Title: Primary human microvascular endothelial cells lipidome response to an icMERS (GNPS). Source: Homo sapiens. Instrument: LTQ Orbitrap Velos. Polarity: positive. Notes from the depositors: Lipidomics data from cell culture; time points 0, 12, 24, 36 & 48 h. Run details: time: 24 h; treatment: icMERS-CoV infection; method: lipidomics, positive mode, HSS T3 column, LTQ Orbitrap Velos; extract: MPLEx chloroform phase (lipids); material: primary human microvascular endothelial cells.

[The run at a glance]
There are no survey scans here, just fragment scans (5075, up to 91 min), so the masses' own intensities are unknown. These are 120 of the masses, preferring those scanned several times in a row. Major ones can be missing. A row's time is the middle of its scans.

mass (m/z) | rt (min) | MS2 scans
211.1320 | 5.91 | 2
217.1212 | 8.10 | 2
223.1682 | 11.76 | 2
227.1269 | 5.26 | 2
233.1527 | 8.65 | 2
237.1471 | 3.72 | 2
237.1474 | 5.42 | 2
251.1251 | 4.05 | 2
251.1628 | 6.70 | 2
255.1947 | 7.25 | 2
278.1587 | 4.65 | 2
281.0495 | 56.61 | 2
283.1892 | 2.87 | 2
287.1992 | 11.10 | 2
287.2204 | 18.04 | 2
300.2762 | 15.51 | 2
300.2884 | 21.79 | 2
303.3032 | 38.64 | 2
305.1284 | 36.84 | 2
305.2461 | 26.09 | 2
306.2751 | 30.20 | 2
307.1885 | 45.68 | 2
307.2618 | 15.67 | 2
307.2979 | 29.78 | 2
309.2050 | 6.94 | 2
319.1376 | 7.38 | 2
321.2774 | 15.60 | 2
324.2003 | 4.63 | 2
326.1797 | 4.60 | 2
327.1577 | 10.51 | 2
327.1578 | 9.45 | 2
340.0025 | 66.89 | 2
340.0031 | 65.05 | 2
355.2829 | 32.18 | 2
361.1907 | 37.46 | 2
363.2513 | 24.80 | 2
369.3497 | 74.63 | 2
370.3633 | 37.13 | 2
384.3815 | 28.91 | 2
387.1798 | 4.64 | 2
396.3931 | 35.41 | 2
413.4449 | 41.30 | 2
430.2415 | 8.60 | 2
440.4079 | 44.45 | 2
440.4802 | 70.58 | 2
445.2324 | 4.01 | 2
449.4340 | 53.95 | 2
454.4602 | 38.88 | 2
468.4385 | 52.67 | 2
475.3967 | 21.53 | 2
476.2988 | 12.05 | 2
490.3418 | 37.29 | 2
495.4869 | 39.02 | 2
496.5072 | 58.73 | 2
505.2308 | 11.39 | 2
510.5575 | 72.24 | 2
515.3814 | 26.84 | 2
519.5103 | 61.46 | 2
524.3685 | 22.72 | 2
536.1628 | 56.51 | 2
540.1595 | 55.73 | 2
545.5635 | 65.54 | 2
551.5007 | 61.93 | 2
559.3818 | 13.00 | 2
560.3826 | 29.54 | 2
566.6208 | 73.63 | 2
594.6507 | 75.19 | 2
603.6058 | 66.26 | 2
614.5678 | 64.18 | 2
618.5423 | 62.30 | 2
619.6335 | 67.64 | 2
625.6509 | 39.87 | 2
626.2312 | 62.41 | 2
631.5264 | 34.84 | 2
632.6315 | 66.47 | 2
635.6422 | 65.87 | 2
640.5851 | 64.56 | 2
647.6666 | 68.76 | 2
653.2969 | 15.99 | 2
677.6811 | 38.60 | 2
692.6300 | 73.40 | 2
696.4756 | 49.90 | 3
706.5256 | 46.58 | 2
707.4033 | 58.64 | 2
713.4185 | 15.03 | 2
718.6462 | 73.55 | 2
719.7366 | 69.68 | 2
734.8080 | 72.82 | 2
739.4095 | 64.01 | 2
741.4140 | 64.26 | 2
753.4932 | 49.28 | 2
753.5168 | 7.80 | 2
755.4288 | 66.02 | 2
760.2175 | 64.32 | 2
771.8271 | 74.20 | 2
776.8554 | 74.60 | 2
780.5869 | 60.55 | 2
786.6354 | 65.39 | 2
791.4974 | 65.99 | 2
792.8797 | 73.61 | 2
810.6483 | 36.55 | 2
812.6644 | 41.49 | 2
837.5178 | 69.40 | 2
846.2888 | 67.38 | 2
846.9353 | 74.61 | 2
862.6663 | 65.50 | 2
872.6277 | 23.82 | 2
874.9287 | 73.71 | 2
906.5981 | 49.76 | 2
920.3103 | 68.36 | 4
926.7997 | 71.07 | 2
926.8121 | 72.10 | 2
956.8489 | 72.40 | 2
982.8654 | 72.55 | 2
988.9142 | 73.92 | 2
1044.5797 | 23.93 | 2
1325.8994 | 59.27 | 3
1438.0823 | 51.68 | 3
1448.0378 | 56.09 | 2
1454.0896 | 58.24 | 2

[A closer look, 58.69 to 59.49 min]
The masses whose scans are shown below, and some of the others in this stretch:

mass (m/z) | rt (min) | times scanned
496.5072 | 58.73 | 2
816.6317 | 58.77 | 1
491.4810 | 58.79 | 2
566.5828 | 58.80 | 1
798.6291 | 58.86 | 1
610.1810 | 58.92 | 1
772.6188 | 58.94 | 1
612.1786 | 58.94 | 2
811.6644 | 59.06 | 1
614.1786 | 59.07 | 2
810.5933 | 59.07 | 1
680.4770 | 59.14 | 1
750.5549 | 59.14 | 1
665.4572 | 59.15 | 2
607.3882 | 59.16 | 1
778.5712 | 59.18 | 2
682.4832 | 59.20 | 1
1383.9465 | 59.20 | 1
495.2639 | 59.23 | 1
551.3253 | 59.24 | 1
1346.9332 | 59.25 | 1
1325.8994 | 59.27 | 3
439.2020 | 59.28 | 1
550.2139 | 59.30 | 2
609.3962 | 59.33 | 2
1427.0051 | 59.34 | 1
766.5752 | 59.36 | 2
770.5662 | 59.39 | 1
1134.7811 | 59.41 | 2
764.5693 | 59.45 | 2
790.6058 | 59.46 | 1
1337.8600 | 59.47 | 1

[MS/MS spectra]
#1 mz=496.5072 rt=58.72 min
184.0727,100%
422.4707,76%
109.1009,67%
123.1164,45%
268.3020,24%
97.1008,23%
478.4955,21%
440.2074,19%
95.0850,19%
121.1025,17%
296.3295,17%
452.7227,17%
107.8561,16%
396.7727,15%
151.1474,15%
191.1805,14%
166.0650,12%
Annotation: Fragments with one fitting formula: 151.1474 C11H19+, 123.1164 C9H15+, 109.1009 C8H13+, 97.1008 C7H13+, 95.0850 C7H11+.

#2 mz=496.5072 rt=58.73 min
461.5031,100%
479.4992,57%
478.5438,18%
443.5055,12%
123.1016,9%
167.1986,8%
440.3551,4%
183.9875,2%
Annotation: Best ion formula, uncertain: C32H66NO2+. A better scan would help confirm this. Much of the strong signal is not assigned to this ion.

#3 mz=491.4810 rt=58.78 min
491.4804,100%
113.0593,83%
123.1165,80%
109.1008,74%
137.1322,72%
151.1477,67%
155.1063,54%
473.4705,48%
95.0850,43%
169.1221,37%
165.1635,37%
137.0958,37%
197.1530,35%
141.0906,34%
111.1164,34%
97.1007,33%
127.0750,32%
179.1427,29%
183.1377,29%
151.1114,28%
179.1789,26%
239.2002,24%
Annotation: Fragments: 123.1165 C9H15+, 113.0593 C6H9O2+, 109.1008 C8H13+. Best ion formula, uncertain: C33H63O2+. Estimated probability 0.79.

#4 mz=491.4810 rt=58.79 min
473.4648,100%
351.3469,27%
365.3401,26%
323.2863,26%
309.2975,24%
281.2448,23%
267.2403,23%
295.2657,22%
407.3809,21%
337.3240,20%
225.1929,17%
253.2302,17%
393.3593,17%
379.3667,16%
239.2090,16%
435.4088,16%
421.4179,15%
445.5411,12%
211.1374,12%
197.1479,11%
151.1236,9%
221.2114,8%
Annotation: Best ion formula, uncertain: C33H63O2+. A better scan would help confirm this. Much of the strong signal is not assigned to this ion.

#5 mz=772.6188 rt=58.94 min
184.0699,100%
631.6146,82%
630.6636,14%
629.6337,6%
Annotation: Best ion formula, uncertain: C44H87NO7P+.

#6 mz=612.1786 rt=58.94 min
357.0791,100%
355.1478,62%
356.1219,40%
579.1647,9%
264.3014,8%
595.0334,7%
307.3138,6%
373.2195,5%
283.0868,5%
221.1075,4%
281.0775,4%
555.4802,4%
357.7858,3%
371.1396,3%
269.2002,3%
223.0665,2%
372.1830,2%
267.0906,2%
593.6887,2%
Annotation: Reads as siloxane background ion. A better scan would help confirm this. Estimated probability 0.92.

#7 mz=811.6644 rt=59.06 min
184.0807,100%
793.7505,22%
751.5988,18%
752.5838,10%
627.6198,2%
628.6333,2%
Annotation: Best ion formula, uncertain: C47H92N2O6P+. A better scan would help confirm this.

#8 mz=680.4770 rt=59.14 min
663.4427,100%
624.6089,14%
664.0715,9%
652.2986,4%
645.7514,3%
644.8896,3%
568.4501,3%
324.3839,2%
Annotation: Best ion formula, uncertain: C42H67NO4P+. This ion alone may not settle the call.

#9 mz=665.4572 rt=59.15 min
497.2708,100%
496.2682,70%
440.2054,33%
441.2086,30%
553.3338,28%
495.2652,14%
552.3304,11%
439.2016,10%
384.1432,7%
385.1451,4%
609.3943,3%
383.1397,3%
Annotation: Best ion formula, uncertain: C42H64O4P+. The selected precursor is its M+2 isotope peak.

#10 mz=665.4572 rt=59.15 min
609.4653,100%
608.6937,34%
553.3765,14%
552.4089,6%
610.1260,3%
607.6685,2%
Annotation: Composition C42H64O4P+; not identified further. The selected precursor is its M+2 isotope peak.

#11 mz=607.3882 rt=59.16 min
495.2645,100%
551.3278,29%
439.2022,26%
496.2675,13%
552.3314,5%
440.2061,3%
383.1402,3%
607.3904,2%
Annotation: Assigned product ions: 551.3278 C34H48O4P+, 495.2645 C30H40O4P+. Ion C38H56O4P+, likely [M+H]+ of C38H55O4P; structure open. Estimated probability 0.84. Class: Organic phosphoric acids and derivatives.
Structure candidates for C38H55O4P [M+H]+, most likely first:
  CC(C)(C)c1ccc(OP(=O)(Oc2ccc(C(C)(C)C)cc2C(C)(C)C)Oc2ccc(C(C)(C)C)cc2C(C)(C)C)cc1 (in silico): 0.20
  none of these: 0.80

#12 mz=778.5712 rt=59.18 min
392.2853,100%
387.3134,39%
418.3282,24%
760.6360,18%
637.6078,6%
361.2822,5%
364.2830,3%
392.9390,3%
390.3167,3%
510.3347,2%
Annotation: Composition C45H81NO7P+; not identified further. A better scan would help confirm this.

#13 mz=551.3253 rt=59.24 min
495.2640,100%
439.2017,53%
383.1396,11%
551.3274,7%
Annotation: Fragments: 495.2640 C30H40O4P+, 439.2017 C26H32O4P+, 383.1396 C22H24O4P+. Ion C34H48O4P+, likely [M+H]+ of C34H47O4P; structure open. Estimated probability 0.75.
Structure candidates for C34H47O4P [M+H]+, most likely first:
  bis(2,4-ditert-butylphenyl) phenyl phosphate, CC(C)(C)c1ccc(OP(=O)(Oc2ccccc2)Oc2ccc(C(C)(C)C)cc2C(C)(C)C)c(C(C)(C)C)c1: 0.28
  CC(C)(C)c1ccc(OP(=O)(Oc2ccc(C(C)(C)C)cc2)Oc2ccc(C(C)(C)C)cc2C(C)(C)C)cc1 (in silico): 0.03
  none of these: 0.69

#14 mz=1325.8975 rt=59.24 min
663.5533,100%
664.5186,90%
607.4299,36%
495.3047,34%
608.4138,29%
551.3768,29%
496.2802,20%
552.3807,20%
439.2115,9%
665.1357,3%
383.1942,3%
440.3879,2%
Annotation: Best ion formula, uncertain: C84H127O8P2+. This ion alone may not settle the call. Much of the strong signal is not assigned to this ion.

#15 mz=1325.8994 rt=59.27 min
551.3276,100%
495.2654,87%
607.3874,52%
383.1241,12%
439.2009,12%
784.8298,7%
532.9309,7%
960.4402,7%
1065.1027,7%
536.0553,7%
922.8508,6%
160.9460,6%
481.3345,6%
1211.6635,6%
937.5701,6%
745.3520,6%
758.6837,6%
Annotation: Composition C84H127O8P2+; not identified further. This ion alone may not settle the call. Much of the strong signal is not assigned to this ion.

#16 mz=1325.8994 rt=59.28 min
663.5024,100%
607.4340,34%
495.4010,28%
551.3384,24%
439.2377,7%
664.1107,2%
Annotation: Best ion formula, uncertain: C84H127O8P2+. This ion alone may not settle the call. Much of the strong signal is not assigned to this ion.

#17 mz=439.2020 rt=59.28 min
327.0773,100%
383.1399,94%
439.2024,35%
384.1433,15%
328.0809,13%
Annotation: Fragment formulas: 383.1399 C22H24O4P+, 327.0773 C18H16O4P+. Ion C26H32O4P+, likely [M+H]+ of C26H31O4P; structure open. Estimated probability 0.78.

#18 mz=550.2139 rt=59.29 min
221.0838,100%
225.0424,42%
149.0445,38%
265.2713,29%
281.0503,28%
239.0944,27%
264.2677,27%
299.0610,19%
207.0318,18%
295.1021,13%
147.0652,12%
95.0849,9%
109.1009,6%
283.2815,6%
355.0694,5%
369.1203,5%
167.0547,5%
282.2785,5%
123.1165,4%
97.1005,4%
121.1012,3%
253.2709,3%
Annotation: Fragments with one fitting formula: 109.1009 C8H13+, 95.0849 C7H11+.

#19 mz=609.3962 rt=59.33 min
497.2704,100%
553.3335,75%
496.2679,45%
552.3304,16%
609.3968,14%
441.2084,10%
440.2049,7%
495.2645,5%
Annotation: Best ion formula, uncertain: C38H56O4P+. The selected precursor is its M+2 isotope peak.

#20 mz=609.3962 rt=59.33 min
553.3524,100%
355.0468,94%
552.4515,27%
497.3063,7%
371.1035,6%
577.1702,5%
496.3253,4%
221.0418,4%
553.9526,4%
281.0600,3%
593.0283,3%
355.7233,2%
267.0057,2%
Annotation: Best ion formula, uncertain: C38H56O4P+. The selected precursor is its M+2 isotope peak.

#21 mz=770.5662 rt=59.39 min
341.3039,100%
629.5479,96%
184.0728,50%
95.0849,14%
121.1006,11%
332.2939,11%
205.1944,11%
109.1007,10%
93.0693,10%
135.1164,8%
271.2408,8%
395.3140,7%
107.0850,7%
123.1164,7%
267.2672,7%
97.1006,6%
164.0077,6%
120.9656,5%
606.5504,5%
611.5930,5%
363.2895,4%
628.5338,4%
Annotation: Assigned ions: 629.5479 C41H73O4+, 341.3039 C21H41O3+. Composition C43H81NO8P+; not identified further. Estimated probability 1.00.

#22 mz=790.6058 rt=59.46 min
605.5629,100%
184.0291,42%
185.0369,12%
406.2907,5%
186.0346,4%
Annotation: Best ion formula, uncertain: C45H86NNaO6P+. This ion alone may not settle the call. Estimated probability 0.76.

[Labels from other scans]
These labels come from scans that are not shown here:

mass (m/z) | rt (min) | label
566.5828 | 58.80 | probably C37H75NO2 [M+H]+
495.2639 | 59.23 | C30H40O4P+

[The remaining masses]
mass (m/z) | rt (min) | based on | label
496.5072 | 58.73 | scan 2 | tentatively C32H66NO2+ (the spectrum may be mixed)
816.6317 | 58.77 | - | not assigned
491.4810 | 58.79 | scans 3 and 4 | tentatively C33H63O2+
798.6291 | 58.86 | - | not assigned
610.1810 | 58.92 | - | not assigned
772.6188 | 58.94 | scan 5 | tentatively C44H87NO7P+
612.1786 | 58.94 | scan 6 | probably a siloxane background ion
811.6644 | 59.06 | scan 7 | tentatively C47H92N2O6P+
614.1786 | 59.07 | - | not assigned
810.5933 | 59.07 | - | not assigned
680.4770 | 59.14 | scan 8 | tentatively C42H67NO4P+
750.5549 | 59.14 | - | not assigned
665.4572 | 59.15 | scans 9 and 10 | perhaps an isotope peak of C42H64O4P+
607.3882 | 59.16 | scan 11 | probably C38H55O4P [M+H]+
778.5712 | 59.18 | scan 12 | probably C45H81NO7P+
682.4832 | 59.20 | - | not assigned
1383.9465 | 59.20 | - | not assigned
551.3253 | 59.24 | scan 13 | probably C34H47O4P [M+H]+
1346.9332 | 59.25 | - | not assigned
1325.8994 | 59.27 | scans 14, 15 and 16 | tentatively C84H127O8P2+ (the spectrum may be mixed)
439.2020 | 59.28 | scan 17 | probably C26H31O4P [M+H]+
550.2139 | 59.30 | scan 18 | not assigned
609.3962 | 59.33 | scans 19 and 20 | perhaps an isotope peak of C38H56O4P+
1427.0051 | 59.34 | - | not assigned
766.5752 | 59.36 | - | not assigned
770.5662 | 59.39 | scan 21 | C43H81NO8P+
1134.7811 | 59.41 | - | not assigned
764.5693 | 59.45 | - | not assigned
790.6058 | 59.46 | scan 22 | tentatively C45H86NNaO6P+
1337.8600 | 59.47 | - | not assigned